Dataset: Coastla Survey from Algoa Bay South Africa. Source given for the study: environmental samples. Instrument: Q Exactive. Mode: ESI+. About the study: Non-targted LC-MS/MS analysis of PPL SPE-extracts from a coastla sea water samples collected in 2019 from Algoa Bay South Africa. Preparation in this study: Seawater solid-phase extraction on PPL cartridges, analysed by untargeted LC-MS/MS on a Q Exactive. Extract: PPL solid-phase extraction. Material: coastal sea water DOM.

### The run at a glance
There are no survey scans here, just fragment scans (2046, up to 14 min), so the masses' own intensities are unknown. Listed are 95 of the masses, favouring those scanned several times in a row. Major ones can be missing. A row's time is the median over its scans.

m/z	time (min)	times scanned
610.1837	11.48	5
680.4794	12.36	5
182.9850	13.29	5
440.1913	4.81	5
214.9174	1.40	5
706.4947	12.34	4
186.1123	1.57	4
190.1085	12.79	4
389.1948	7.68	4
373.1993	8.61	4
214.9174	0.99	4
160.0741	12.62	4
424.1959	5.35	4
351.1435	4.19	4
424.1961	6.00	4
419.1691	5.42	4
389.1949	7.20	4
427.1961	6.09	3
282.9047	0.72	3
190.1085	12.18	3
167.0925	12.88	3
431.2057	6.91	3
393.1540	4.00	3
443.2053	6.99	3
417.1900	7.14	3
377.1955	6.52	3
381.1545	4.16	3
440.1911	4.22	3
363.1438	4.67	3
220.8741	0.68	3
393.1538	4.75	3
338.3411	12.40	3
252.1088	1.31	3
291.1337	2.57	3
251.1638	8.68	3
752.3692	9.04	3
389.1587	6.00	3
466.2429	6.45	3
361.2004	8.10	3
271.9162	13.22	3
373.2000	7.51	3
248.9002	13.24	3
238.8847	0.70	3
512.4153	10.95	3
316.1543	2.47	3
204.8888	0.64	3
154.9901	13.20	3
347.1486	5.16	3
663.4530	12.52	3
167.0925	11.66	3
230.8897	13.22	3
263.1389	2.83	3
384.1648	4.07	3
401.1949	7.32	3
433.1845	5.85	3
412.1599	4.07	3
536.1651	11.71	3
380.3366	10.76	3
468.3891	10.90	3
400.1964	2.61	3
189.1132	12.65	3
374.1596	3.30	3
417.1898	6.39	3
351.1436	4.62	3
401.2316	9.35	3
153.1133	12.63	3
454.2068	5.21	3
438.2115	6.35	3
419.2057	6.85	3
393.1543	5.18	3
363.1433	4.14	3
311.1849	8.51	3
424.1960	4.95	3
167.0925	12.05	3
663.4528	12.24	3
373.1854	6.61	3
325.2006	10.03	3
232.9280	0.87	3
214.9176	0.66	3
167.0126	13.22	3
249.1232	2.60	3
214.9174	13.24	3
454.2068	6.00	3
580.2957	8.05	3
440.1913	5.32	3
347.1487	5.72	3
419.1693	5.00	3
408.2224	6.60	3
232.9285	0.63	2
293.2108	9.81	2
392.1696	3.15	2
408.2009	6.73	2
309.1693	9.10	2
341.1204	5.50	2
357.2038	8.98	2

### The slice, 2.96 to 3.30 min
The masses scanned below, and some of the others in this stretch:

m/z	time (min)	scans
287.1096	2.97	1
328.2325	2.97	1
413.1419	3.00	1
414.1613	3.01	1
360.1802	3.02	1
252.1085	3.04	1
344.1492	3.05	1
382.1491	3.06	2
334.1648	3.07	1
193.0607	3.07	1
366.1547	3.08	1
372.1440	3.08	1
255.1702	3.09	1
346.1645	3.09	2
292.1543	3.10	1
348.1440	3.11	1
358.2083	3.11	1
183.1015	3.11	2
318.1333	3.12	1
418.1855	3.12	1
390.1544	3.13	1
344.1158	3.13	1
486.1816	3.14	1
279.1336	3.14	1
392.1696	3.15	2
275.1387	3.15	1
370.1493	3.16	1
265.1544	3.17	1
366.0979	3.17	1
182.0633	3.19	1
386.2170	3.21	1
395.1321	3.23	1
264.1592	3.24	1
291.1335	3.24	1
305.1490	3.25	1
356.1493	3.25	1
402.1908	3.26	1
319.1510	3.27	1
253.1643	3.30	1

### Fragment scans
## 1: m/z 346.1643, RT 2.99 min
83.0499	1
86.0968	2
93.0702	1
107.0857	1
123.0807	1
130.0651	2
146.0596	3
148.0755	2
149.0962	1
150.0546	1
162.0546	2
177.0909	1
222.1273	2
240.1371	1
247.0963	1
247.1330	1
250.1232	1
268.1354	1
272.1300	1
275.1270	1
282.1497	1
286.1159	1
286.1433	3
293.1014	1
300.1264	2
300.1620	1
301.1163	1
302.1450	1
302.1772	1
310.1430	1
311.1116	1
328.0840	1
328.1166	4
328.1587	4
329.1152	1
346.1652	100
Likely formula C19H23NO5 ([M+H]+, ion C19H24NO5+).

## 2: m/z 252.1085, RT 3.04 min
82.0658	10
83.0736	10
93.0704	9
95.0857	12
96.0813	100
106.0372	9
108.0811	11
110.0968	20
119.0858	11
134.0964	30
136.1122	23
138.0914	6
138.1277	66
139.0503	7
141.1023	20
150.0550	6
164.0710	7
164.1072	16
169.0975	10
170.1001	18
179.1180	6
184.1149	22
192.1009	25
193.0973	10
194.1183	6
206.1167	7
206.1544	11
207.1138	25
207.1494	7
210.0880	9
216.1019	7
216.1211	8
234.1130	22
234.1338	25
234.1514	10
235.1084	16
By mass alone: 169.0975 C8H13N2O2+, 141.1023 C7H13N2O+, 139.0503 C6H7N2O2+, 82.0658 C5H8N+.

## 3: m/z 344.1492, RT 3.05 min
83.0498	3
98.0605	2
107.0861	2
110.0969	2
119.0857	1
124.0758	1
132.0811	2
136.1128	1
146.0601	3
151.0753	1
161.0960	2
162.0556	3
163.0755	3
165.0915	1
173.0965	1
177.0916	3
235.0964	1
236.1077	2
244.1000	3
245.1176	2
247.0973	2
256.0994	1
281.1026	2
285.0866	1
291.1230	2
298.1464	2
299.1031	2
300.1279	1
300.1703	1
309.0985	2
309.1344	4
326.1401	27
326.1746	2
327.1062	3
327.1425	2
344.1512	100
Tentative composition C19H22NO5+.
Peak assignments: 83.0498 C5H7O+; 98.0605 C5H8NO+; 107.0861 C8H11+; 110.0969 C7H12N+; 119.0857 C9H11+; 124.0758 C7H10NO+; 132.0811 C9H10N+; 136.1128 C9H14N+; 146.0601 C9H8NO+; 151.0753 C9H11O2+; 161.0960 C11H13O+; 162.0556 C9H8NO2+; 163.0755 C10H11O2+; 165.0915 C10H13O2+; 173.0965 C12H13O+; 177.0916 C11H13O2+; 235.0964 C13H15O4+; 236.1077 C16H14NO+; 245.1176 C15H17O3+; 247.0973 C14H15O4+; 291.1230 C16H19O5+; 326.1401 C19H20NO4+; 344.1512 C19H22NO5+ (precursor)

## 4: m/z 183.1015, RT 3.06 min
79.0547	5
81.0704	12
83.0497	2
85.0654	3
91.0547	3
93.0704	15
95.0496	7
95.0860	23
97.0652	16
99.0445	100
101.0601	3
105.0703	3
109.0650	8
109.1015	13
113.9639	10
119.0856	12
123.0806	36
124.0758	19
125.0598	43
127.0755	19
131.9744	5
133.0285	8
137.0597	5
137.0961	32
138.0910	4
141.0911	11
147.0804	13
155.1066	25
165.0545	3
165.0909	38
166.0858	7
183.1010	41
The ion is C10H15O3+.
Peak assignments: 79.0547 C6H7+; 81.0704 C6H9+; 93.0704 C7H9+; 95.0496 C6H7O+; 95.0860 C7H11+; 97.0652 C6H9O+; 99.0445 C5H7O2+; 109.0650 C7H9O+; 109.1015 C8H13+; 119.0856 C9H11+; 123.0806 C8H11O+; 125.0598 C7H9O2+; 127.0755 C7H11O2+; 137.0597 C8H9O2+; 137.0961 C9H13O+; 141.0911 C8H13O2+; 147.0804 C10H11O+; 155.1066 C9H15O2+; 165.0909 C10H13O2+; 183.1010 C10H15O3+ (precursor)

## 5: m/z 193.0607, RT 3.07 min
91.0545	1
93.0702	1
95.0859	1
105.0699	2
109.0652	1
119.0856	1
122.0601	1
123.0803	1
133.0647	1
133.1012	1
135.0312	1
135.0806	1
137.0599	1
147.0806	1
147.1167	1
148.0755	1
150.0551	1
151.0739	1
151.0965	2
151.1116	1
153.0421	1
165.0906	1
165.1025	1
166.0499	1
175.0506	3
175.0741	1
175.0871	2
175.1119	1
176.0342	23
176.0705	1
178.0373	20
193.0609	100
Likely formula C9H8N2O3 ([M+H]+, ion C9H9N2O3+).
Candidates for C9H8N2O3 [M+H]+, with the chance of each: 8-methoxy-1H-quinazoline-2,4-dione, COc1cccc2c(=O)[nH]c(=O)[nH]c12 (14%); 5-methoxy-1H-quinazoline-2,4-dione, COc1cccc2[nH]c(=O)[nH]c(=O)c12 (8%); other (78%)
Peak assignments: 105.0699 C8H9+; 175.0506 C9H7N2O2+; 176.0342 C9H6NO3+; 178.0373 C8H6N2O3+•; 193.0609 C9H9N2O3+ (precursor)

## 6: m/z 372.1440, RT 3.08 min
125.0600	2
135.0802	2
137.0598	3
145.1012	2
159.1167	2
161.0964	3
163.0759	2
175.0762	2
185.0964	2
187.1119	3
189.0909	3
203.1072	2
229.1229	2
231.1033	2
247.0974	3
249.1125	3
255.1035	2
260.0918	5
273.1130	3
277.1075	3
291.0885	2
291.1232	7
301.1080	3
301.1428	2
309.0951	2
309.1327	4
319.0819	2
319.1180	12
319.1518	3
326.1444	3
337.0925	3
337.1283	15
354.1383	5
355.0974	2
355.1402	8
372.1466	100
Tentative composition C20H22NO6+. Another ion of the same compound would help confirm this.
Peak assignments: 125.0600 C7H9O2+; 137.0598 C8H9O2+; 145.1012 C11H13+; 159.1167 C12H15+; 161.0964 C11H13O+; 163.0759 C10H11O2+; 175.0762 C11H11O2+; 185.0964 C13H13O+; 187.1119 C13H15O+; 189.0909 C12H13O2+; 203.1072 C13H15O2+; 229.1229 C15H17O2+; 247.0974 C14H15O4+; 249.1125 C14H17O4+; 260.0918 C14H14NO4+; 273.1130 C16H17O4+; 277.1075 C15H17O5+; 291.1232 C16H19O5+; 301.1080 C17H17O5+; 319.1180 C17H19O6+; 372.1466 C20H22NO6+ (precursor)

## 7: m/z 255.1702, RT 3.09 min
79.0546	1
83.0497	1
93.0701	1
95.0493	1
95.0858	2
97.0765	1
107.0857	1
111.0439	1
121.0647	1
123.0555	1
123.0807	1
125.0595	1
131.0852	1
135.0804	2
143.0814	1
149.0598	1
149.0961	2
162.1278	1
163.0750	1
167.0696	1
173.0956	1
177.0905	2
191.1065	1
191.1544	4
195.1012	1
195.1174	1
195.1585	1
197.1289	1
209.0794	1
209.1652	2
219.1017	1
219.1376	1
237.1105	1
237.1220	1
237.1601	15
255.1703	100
Likely formula C13H22N2O3 ([M+H]+, ion C13H23N2O3+).
Peak assignments: 79.0546 C6H7+; 83.0497 C5H7O+; 93.0701 C7H9+; 95.0493 C6H7O+; 95.0858 C7H11+; 97.0765 C5H9N2+; 107.0857 C8H11+; 111.0439 C6H7O2+; 121.0647 C8H9O+; 123.0555 C6H7N2O+; 123.0807 C8H11O+; 125.0595 C7H9O2+; 131.0852 C10H11+; 143.0814 C6H11N2O2+; 149.0961 C10H13O+; 162.1278 C11H16N+; 163.0750 C10H11O2+; 167.0696 C9H11O3+; 173.0956 C12H13O+; 177.0905 C11H13O2+; 191.1065 C12H15O2+; 191.1544 C12H19N2+; 195.1012 C11H15O3+; 197.1289 C10H17N2O2+; 209.1652 C12H21N2O+; 237.1601 C13H21N2O2+; 255.1703 C13H23N2O3+ (precursor)

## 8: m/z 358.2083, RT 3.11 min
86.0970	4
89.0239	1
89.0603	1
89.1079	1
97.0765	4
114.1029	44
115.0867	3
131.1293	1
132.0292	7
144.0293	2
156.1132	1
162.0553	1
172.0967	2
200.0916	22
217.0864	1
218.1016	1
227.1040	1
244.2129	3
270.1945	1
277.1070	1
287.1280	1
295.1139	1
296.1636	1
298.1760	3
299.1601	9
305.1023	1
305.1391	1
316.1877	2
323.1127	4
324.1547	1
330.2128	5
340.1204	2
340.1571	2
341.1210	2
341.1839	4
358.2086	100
Tentative: 3-[[(2S)-1-(4-carbamimidamidobutylamino)-4-methyl-1-oxopentan-2-yl]carbamoyl]oxirane-2-carboxylic acid (C15H27N5O5, [M+H]+), C1(C(=O)O)OC1C(=O)NC(CC(C)C)C(=O)NCCCCN=C(N)N, or a close isomer.
Peak assignments: 86.0970 C5H12N+; 97.0765 C5H9N2+; 114.1029 C5H12N3+; 115.0867 C5H11N2O+; 131.1293 C5H15N4+; 200.0916 C9H14NO4+; 244.2129 C11H26N5O+; 298.1760 C14H24N3O4+; 299.1601 C14H23N2O5+; 316.1877 C14H26N3O5+; 358.2086 C15H28N5O5+ (precursor)

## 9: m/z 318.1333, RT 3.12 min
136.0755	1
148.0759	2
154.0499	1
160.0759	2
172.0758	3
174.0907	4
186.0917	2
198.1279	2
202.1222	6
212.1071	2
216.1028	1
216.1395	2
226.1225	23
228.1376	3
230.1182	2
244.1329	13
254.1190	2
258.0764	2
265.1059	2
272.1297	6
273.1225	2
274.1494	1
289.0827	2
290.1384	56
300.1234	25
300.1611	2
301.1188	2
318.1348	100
Likely formula C17H19NO5 ([M+H]+, ion C17H20NO5+).
Peak assignments: 160.0759 C10H10NO+; 172.0758 C11H10NO+; 186.0917 C12H12NO+; 198.1279 C14H16N+; 202.1222 C13H16NO+; 212.1071 C14H14NO+; 226.1225 C15H16NO+; 244.1329 C15H18NO2+; 254.1190 C16H16NO2+; 290.1384 C16H20NO4+; 300.1234 C17H18NO4+; 318.1348 C17H20NO5+ (precursor)

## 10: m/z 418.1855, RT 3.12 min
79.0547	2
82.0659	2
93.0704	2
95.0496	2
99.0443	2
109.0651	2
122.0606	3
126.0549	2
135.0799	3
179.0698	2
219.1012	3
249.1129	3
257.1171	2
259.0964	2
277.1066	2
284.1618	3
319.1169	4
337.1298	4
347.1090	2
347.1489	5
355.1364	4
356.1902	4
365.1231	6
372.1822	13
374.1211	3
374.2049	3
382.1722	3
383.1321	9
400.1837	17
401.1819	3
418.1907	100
Mass differences fit CH2O2 to 372.1822. By mass alone: 126.0549 C6H8NO2+, 122.0606 C7H8NO+, 109.0651 C7H9O+, 99.0443 C5H7O2+, 95.0496 C6H7O+, 93.0704 C7H9+, 79.0547 C6H7+.

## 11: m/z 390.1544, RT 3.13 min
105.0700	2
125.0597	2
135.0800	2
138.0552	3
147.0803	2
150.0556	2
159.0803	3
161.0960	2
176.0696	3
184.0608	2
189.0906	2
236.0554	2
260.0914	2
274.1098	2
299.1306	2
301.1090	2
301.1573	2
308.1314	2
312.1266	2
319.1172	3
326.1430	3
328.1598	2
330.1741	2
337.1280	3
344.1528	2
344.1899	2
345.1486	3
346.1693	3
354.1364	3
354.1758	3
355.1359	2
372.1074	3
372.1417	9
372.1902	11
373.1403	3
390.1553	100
Tentative composition C20H24NO7+.

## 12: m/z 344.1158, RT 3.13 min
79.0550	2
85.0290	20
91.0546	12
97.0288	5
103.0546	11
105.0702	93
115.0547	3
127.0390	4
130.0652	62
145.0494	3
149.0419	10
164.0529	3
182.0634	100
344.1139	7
The ion is C15H22NO6S+. Likely class: Organooxygen compounds.
Peak assignments: 85.0290 C4H5O2+; 91.0546 C7H7+; 97.0288 C5H5O2+; 103.0546 C8H7+; 105.0702 C8H9+; 127.0390 C6H7O3+; 130.0652 C9H8N+; 149.0419 C9H9S+; 182.0634 C9H12NOS+; 344.1139 C15H22NO6S+ (precursor)

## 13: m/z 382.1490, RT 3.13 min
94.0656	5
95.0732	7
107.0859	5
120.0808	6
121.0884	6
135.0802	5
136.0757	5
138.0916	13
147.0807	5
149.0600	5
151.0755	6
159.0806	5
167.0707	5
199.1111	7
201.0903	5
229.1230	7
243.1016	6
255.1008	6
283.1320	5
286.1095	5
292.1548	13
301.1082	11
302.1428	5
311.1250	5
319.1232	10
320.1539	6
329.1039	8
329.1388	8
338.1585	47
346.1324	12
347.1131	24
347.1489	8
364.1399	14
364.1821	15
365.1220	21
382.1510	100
Likely formula C18H23NO8 ([M+H]+, ion C18H24NO8+).

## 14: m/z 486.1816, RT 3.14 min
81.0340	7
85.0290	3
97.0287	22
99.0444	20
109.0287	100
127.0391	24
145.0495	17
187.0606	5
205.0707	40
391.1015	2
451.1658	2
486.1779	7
Likely formula C18H28O14 ([M+NH4]+, ion C18H32NO14+).
Candidates for C18H28O14 [M+NH4]+, with the chance of each: CC(=O)OCC1OC(OC2(COC(C)=O)OC(CO)C(O)C2O)C(O)C(OC(C)=O)C1O (6%); CC(=O)OCC1OC(CO)(OC2OC(CO)C(O)C(OC(C)=O)C2O)C(O)C1OC(C)=O (5%); CC(=O)OCC1OC(OC2(CO)OC(COC(C)=O)C(OC(C)=O)C2O)C(O)C(O)C1O (4%); other (85%)
Peak assignments: 81.0340 C5H5O+; 97.0287 C5H5O2+; 99.0444 C5H7O2+; 109.0287 C6H5O2+; 127.0391 C6H7O3+; 145.0495 C6H9O4+; 187.0606 C8H11O5+; 205.0707 C8H13O6+; 486.1779 C18H32NO14+ (precursor)

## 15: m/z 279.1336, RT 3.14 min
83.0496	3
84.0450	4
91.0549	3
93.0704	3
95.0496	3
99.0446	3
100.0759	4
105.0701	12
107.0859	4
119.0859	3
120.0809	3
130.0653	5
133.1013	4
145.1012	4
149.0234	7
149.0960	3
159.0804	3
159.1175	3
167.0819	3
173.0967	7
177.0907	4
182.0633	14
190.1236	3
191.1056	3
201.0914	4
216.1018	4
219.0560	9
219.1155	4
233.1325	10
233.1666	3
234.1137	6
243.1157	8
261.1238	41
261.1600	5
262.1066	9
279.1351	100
Likely formula C14H18N2O4 ([M+H]+, ion C14H19N2O4+).
Peak assignments: 83.0496 C5H7O+; 84.0450 C4H6NO+; 91.0549 C7H7+; 93.0704 C7H9+; 95.0496 C6H7O+; 99.0446 C5H7O2+; 100.0759 C5H10NO+; 105.0701 C8H9+; 107.0859 C8H11+; 119.0859 C9H11+; 120.0809 C8H10N+; 130.0653 C9H8N+; 133.1013 C10H13+; 145.1012 C11H13+; 149.0234 C8H5O3+; 149.0960 C10H13O+; 159.0804 C11H11O+; 159.1175 C12H15+; 167.0819 C8H11N2O2+; 173.0967 C12H13O+; 177.0907 C11H13O2+; 190.1236 C12H16NO+; 201.0914 C13H13O2+; 216.1018 C13H14NO2+; 234.1137 C13H16NO3+; 261.1238 C14H17N2O3+; 279.1351 C14H19N2O4+ (precursor)

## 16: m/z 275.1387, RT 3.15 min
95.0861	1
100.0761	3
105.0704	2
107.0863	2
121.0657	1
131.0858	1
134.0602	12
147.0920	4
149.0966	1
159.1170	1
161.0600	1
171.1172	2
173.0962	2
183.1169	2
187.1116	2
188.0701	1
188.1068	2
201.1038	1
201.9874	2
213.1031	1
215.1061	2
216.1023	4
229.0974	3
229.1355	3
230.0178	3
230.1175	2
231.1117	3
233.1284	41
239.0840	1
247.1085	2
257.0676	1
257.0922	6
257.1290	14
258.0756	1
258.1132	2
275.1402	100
The ion is C15H19N2O3+.
Peak assignments: 100.0761 C5H10NO+; 105.0704 C8H9+; 134.0602 C8H8NO+; 147.0920 C9H11N2+; 173.0962 C12H13O+; 183.1169 C14H15+; 216.1023 C13H14NO2+; 229.0974 C13H13N2O2+; 230.1175 C14H16NO2+; 233.1284 C13H17N2O2+; 247.1085 C13H15N2O3+; 257.1290 C15H17N2O2+; 258.1132 C15H16NO3+; 275.1402 C15H19N2O3+ (precursor)

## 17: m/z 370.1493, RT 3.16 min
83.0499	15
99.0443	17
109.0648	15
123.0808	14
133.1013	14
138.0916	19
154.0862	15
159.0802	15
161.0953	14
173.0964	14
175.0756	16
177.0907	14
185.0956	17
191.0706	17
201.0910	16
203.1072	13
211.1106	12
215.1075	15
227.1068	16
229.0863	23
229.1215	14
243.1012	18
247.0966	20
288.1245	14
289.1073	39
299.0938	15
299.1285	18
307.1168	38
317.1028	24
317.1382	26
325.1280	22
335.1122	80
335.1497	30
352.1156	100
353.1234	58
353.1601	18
Likely formula C17H20O8 ([M+NH4]+, ion C17H24NO8+).
Peak assignments: 83.0499 C5H7O+; 99.0443 C5H7O2+; 109.0648 C7H9O+; 123.0808 C8H11O+; 133.1013 C10H13+; 154.0862 C8H12NO2+; 159.0802 C11H11O+; 173.0964 C12H13O+; 175.0756 C11H11O2+; 177.0907 C11H13O2+; 185.0956 C13H13O+; 191.0706 C11H11O3+; 201.0910 C13H13O2+; 203.1072 C13H15O2+; 215.1075 C14H15O2+; 227.1068 C15H15O2+; 229.0863 C14H13O3+; 243.1012 C15H15O3+; 247.0966 C14H15O4+; 288.1245 C16H18NO4+; 289.1073 C16H17O5+; 317.1028 C17H17O6+; 325.1280 C16H21O7+; 335.1122 C17H19O7+; 352.1156 C17H20O8+•; 353.1234 C17H21O8+

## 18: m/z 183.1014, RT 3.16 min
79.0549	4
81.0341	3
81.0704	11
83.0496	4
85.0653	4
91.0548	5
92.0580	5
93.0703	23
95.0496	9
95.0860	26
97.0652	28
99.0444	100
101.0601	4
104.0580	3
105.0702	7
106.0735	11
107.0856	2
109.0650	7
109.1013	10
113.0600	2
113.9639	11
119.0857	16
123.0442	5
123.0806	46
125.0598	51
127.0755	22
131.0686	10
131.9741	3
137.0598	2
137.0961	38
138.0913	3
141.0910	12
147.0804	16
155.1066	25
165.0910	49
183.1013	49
The ion is C10H15O3+.
Peak assignments: 81.0704 C6H9+; 91.0548 C7H7+; 93.0703 C7H9+; 95.0496 C6H7O+; 95.0860 C7H11+; 97.0652 C6H9O+; 99.0444 C5H7O2+; 105.0702 C8H9+; 109.0650 C7H9O+; 109.1013 C8H13+; 119.0857 C9H11+; 123.0442 C7H7O2+; 123.0806 C8H11O+; 125.0598 C7H9O2+; 127.0755 C7H11O2+; 137.0961 C9H13O+; 141.0910 C8H13O2+; 147.0804 C10H11O+; 155.1066 C9H15O2+; 165.0910 C10H13O2+; 183.1013 C10H15O3+ (precursor)

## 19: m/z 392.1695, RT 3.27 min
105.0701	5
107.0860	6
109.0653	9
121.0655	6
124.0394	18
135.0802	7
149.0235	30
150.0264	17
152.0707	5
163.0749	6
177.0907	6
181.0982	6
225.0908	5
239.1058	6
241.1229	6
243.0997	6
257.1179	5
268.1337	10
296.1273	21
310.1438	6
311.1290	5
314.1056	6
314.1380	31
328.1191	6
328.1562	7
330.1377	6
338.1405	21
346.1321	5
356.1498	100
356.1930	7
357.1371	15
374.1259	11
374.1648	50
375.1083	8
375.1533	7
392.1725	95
Likely formula C20H25NO7 ([M+H]+, ion C20H26NO7+).

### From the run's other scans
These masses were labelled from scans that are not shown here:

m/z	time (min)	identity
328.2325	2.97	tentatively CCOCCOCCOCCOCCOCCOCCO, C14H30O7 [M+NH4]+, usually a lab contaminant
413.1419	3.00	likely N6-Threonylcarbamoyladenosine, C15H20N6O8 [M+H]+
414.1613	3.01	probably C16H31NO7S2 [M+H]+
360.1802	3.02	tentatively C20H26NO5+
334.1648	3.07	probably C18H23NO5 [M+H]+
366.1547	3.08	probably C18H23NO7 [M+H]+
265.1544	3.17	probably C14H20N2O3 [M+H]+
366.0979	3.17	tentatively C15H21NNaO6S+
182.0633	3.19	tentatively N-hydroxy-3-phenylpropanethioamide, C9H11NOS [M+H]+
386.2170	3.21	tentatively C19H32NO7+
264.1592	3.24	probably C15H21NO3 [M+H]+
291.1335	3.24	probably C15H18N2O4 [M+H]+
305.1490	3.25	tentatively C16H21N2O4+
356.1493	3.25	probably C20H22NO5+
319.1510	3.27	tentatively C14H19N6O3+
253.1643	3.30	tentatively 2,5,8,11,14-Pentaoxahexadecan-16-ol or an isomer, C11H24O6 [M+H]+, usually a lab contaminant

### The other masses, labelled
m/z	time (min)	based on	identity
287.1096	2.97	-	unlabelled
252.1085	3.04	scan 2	unlabelled
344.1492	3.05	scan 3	tentatively C19H22NO5+
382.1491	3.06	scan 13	probably C18H23NO8 [M+H]+
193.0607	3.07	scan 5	probably C9H8N2O3 [M+H]+
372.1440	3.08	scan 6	tentatively C20H22NO6+
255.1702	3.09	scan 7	probably C13H22N2O3 [M+H]+
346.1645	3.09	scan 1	probably C19H23NO5 [M+H]+
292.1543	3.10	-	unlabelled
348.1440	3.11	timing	probably [M+H-H2O]+ of the molecule that gives 366.1547 (C18H23NO7)
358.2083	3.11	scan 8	tentatively 3-[[(2S)-1-(4-carbamimidamidobutylamino)-4-methyl-1-oxopentan-2-yl]carbamoyl]oxirane-2-carboxylic acid or an isomer, C15H27N5O5 [M+H]+, usually a lab contaminant
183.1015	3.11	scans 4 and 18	C10H15O3+
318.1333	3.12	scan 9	probably C17H19NO5 [M+H]+
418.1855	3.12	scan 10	unlabelled
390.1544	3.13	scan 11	tentatively C20H24NO7+
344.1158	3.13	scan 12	C15H22NO6S+
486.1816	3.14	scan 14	probably C18H28O14 [M+NH4]+
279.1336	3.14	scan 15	probably C14H18N2O4 [M+H]+
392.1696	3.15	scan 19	probably C20H25NO7 [M+H]+
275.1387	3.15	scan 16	C15H19N2O3+
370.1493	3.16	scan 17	probably C17H20O8 [M+NH4]+
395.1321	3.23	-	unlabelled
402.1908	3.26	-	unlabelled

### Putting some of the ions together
- At 3.08 min, 2 masses probably come from one molecule, C18H23NO7: 366.1547 [M+H]+ and 348.1440 [M+H-H2O]+.